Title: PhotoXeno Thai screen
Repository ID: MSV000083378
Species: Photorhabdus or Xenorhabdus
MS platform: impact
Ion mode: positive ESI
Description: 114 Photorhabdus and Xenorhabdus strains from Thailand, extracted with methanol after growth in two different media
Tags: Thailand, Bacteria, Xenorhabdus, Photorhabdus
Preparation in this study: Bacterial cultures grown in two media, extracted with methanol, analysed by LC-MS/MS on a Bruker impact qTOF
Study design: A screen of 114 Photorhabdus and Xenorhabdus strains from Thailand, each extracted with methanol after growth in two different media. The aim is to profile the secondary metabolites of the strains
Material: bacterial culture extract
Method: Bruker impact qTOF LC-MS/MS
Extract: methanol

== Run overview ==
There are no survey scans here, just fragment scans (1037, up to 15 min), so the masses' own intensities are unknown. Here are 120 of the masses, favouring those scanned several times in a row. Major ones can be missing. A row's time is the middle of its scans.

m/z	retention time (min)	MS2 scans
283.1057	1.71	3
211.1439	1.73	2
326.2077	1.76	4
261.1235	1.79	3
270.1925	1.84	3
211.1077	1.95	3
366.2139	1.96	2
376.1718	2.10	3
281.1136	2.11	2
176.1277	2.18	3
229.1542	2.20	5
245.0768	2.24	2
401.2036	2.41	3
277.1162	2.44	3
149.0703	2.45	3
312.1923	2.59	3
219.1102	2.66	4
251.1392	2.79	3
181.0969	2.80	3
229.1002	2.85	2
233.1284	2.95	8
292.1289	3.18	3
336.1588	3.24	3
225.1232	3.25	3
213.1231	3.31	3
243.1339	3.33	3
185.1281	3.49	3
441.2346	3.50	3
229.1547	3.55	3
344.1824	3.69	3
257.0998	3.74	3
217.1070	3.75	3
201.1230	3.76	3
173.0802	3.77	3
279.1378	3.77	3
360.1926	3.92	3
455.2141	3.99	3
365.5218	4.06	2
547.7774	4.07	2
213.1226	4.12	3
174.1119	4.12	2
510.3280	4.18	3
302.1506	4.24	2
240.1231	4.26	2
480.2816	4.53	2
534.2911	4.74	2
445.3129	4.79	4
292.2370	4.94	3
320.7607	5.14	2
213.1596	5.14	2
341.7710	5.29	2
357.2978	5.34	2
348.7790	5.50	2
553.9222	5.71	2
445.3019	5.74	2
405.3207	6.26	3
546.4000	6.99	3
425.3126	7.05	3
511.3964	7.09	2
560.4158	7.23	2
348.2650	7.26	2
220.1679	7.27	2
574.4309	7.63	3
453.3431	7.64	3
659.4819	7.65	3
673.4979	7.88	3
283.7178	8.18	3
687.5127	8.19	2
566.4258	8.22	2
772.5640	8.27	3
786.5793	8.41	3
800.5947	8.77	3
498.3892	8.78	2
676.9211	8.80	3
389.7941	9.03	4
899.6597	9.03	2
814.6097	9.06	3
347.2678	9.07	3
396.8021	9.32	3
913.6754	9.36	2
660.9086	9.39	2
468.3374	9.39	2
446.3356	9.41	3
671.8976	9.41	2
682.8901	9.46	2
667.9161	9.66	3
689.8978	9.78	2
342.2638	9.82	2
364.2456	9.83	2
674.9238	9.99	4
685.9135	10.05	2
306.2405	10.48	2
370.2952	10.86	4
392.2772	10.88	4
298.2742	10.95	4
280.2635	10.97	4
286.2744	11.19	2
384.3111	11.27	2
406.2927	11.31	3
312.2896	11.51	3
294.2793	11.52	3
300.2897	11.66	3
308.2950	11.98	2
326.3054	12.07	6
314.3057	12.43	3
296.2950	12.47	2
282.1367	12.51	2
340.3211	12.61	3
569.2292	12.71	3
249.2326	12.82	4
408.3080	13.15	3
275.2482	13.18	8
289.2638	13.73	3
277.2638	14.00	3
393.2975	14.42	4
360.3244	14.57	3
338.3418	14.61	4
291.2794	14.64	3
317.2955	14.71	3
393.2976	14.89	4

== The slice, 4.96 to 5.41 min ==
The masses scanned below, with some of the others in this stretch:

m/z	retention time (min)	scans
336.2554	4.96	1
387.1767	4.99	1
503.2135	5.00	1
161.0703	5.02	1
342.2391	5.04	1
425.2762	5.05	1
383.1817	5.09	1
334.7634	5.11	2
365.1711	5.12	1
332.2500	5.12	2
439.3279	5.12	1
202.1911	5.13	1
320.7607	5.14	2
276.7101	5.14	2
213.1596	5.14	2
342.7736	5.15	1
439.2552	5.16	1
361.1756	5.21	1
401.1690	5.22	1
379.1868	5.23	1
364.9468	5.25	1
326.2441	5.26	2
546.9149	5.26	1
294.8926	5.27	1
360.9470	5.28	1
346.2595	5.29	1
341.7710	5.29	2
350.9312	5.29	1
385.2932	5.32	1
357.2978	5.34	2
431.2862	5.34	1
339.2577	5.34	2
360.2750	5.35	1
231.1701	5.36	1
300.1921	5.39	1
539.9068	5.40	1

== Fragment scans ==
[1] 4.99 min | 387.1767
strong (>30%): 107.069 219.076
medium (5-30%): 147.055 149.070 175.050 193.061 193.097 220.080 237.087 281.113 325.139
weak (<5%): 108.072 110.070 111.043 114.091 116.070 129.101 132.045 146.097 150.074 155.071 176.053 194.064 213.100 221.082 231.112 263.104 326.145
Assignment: Ion formula C17H27N2O8+; adduct and structure open. (p = 0.96).
Peaks: 107.069 C4H11O3+ | 116.070 C5H10NO2+ | 147.055 C8H7N2O+ | 149.070 C8H9N2O+ | 175.050 C9H7N2O2+ | 193.061 C9H9N2O3+ | 193.097 C10H13N2O2+ | 281.113 C13H17N2O5+ | 325.139 C15H21N2O6+ (C2H6O2 lost)

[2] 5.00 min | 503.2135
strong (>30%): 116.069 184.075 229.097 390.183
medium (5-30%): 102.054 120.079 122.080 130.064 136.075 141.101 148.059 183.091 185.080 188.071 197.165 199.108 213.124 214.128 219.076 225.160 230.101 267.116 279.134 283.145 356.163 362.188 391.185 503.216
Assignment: Small ions: 122.080 C4H12NO3+, 116.069 C5H10NO2+, 102.054 C4H8NO2+.

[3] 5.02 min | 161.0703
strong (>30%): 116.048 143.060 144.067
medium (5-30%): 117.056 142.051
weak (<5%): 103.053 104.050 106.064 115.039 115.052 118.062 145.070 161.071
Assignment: C9H9N2O+; most likely C9H8N2O as [M+H]+. No structure assigned. A better scan would help confirm this. (p = 0.82).
Peaks: 116.048 C8H6N+ (CH3NO lost) | 143.060 C9H7N2+ (H2O lost) | 161.071 C9H9N2O+ precursor

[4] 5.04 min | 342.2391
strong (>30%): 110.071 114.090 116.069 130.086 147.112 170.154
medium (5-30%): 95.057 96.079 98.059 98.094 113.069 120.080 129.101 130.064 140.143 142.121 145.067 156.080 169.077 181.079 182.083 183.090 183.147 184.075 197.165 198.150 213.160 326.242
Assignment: Small ions: 140.143 C9H18N+, 116.069 C5H10NO2+, 98.094 C6H12N+.

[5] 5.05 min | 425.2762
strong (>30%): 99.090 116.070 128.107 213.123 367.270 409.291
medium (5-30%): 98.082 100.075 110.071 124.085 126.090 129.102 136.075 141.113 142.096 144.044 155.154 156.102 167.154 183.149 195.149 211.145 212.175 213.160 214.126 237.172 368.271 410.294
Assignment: Tentative composition C21H37N4O5+. A better scan would help confirm this. (p = 0.62).
Peaks: 99.090 C5H11N2+ | 100.075 C5H10NO+ | 110.071 C5H8N3+ | 116.070 C5H10NO2+ | 124.085 C6H10N3+ | 126.090 C7H12NO+ | 128.107 C7H14NO+ | 136.075 C8H10NO+ | 141.113 C6H13N4+ | 142.096 C6H12N3O+ | 144.044 C9H6NO+ | 155.154 C9H19N2+ | 156.102 C8H14NO2+ | 167.154 C10H19N2+ | 183.149 C10H19N2O+ | 195.149 C11H19N2O+ | 212.175 C11H22N3O+ | 213.123 C10H17N2O3+ | 213.160 C11H21N2O2+ | 237.172 C12H21N4O+ | 367.270 C19H35N4O3+ (C2H2O2 lost)

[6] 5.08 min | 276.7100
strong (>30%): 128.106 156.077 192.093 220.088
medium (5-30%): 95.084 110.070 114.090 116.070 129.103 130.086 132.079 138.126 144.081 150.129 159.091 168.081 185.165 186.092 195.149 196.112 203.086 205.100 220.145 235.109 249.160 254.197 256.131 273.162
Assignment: No confident match or formula.

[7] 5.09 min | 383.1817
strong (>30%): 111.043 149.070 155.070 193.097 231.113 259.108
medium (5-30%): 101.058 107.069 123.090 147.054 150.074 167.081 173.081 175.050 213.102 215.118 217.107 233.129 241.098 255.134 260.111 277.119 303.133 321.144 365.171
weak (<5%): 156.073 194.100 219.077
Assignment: Tentative composition C18H27N2O7+. A better scan would help confirm this. (p = 0.63).
Peaks: 101.058 C5H9O2+ | 107.069 C4H11O3+ | 111.043 C6H7O2+ | 123.090 C7H11N2+ | 147.054 C8H7N2O+ | 149.070 C8H9N2O+ | 155.070 C8H11O3+ | 167.081 C8H11N2O2+ | 173.081 C8H13O4+ | 175.050 C9H7N2O2+ | 193.097 C10H13N2O2+ | 215.118 C13H15N2O+ | 217.107 C10H17O5+ | 231.113 C13H15N2O2+ | 233.129 C13H17N2O2+ | 277.119 C14H17N2O4+ | 303.133 C16H19N2O4+ | 321.144 C16H21N2O5+ (C2H6O2 lost) | 365.171 C18H25N2O6+ (H2O lost)

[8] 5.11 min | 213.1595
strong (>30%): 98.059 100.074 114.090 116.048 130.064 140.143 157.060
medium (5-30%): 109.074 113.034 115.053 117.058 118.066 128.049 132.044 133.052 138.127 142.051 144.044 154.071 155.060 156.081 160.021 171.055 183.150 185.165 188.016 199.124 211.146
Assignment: C11H21N2O2+; most likely C11H20N2O2 as [M+H]+. No structure assigned. A better scan would help confirm this. (p = 0.71).
Peaks: 98.059 C5H8NO+ | 100.074 C5H10NO+ | 109.074 C6H9N2+ | 113.034 C4H5N2O2+ | 114.090 C6H12NO+ (C5H9NO lost) | 115.053 C9H7+ | 116.048 C8H6N+ | 118.066 C8H8N+ | 138.127 C9H16N+ (C2H5NO2 lost) | 140.143 C9H18N+ (C2H3NO2 lost) | 183.150 C10H19N2O+ (CH2O lost) | 185.165 C10H21N2O+ (CO lost)

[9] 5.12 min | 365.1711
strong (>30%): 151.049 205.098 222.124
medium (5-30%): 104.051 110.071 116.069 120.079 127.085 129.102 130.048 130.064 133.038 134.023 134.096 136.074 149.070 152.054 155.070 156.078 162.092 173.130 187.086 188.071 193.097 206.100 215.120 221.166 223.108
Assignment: Formula candidates: C15H29N2O6S+, score 0.13. Mass differences fit C8H13NO5 to 162.092. Small ions: 116.069 C5H10NO2+.

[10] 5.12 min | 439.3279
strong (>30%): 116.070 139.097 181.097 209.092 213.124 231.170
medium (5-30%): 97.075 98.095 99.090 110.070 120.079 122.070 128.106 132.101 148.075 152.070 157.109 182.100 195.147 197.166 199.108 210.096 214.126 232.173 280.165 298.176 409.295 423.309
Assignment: Small ions: 116.070 C5H10NO2+, 99.090 C5H11N2+, 98.095 C6H12N+.

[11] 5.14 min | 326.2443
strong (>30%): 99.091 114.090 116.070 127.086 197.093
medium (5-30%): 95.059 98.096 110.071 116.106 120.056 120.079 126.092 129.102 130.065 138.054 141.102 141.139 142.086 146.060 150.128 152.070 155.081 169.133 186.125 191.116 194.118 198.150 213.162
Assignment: Small ions: 150.128 C10H16N+, 141.139 C8H17N2+, 116.070 C5H10NO2+, 99.091 C5H11N2+, 98.096 C6H12N+.

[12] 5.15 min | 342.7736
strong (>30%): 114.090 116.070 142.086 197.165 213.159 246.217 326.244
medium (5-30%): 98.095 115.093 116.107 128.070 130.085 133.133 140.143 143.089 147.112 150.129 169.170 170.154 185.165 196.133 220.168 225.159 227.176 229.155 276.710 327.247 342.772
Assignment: Small ions: 140.143 C9H18N+, 133.133 C6H17N2O+, 116.070 C5H10NO2+, 98.095 C6H12N+.

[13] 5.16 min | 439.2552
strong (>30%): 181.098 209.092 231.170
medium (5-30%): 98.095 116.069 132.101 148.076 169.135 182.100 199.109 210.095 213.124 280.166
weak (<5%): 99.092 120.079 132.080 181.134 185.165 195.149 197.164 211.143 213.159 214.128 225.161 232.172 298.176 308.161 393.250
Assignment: Tentative composition C21H35N4O6+. (p = 0.79).
Peaks: 98.095 C6H12N+ | 116.069 C5H10NO2+ | 132.101 C6H14NO2+ | 148.076 C9H10NO+ | 181.098 C9H13N2O2+ | 197.164 C11H21N2O+ | 209.092 C10H13N2O3+

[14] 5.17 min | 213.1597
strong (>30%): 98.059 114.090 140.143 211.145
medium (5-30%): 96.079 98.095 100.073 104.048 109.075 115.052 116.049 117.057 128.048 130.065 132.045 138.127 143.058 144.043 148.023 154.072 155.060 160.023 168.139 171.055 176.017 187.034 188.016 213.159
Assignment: C11H21N2O2+; most likely C11H20N2O2 as [M+H]+. No structure assigned. A better scan would help confirm this. (p = 0.71).
Peaks: 96.079 C6H10N+ | 98.059 C5H8NO+ | 98.095 C6H12N+ | 100.073 C5H10NO+ | 104.048 C7H6N+ | 109.075 C6H9N2+ | 114.090 C6H12NO+ (C5H9NO lost) | 115.052 C9H7+ | 116.049 C8H6N+ | 138.127 C9H16N+ (C2H5NO2 lost) | 140.143 C9H18N+ (C2H3NO2 lost) | 168.139 C10H18NO+ (CH3NO lost) | 213.159 C11H21N2O2+ precursor

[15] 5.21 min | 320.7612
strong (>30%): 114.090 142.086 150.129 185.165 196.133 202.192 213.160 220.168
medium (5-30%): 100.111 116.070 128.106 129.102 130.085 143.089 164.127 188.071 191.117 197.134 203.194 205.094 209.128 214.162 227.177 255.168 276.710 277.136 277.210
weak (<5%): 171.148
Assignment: Small ions: 116.070 C5H10NO2+, 100.111 C6H14N+.

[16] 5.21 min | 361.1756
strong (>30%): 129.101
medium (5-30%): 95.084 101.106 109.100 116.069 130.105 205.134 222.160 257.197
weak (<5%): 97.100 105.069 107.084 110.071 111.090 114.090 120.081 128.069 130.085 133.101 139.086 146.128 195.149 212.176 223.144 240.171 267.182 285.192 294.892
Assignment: Formula candidates: C19H25N2O5+, score 0.08. Small ions: 116.069 C5H10NO2+, 101.106 C5H13N2+.

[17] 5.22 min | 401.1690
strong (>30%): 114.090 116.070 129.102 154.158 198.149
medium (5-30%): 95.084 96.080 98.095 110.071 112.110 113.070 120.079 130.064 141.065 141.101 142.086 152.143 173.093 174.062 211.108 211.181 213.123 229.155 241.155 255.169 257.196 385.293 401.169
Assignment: Formula candidates: C21H25N2O6+, score 0.18. Small ions: 154.158 C10H20N+, 152.143 C10H18N+, 116.070 C5H10NO2+, 112.110 C7H14N+, 98.095 C6H12N+.

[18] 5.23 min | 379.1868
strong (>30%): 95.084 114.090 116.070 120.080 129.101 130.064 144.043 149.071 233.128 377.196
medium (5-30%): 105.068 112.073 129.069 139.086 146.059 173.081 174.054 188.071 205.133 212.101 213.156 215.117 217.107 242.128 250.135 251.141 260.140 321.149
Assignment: Mass differences fit C6H10O4 to 233.128. Small ions: 116.070 C5H10NO2+.

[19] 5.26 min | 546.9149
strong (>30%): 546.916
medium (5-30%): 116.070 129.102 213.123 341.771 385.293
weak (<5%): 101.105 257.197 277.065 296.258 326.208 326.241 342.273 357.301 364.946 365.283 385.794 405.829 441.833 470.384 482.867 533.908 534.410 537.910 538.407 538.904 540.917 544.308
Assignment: Small ions: 116.070 C5H10NO2+, 101.105 C5H13N2+.

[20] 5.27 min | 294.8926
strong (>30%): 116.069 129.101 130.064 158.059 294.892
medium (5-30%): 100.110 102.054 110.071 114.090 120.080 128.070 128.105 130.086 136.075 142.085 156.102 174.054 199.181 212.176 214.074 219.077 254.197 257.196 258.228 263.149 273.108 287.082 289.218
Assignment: No confident match or formula.

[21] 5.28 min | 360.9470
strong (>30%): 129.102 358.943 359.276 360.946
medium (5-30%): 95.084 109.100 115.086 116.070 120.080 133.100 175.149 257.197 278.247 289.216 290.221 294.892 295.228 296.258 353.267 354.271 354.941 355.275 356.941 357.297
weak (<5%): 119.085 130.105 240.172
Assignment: Small ions: 116.070 C5H10NO2+, 115.086 C5H11N2O+.

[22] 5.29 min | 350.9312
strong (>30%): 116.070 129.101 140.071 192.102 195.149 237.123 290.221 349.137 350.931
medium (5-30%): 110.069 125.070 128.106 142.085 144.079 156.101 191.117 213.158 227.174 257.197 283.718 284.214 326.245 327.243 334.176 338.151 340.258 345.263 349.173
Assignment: Small ions: 116.070 C5H10NO2+.

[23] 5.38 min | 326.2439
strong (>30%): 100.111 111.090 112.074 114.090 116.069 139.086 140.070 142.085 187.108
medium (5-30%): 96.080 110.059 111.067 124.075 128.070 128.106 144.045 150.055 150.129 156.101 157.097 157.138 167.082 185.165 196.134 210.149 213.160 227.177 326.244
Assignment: Formula candidates: C15H37NO4P+, score 0.11. Small ions: 116.069 C5H10NO2+, 100.111 C6H14N+.

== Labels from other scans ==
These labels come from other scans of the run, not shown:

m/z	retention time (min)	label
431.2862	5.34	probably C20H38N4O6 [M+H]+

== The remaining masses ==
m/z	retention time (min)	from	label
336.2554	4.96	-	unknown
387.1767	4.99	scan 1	C17H27N2O8+
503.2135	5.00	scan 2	unknown
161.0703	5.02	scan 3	probably C9H8N2O [M+H]+
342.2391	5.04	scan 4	unknown
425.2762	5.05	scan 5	tentatively C21H37N4O5+
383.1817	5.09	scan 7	tentatively C18H27N2O7+
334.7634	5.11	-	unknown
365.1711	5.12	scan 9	unknown
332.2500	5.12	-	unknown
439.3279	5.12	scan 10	unknown
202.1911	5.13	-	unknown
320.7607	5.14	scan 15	unknown
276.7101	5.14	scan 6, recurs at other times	unknown (perhaps background, or a peak's tail)
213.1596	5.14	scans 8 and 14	probably C11H20N2O2 [M+H]+
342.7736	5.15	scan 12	unknown
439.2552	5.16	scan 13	tentatively C21H35N4O6+
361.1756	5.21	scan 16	unknown
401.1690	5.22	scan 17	unknown
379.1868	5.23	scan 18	unknown
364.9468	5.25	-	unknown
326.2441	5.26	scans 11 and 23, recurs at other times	unknown (perhaps background, or a peak's tail)
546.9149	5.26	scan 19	unknown
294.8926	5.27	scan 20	unknown
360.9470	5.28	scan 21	unknown
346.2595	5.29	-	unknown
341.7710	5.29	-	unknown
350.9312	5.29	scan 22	unknown
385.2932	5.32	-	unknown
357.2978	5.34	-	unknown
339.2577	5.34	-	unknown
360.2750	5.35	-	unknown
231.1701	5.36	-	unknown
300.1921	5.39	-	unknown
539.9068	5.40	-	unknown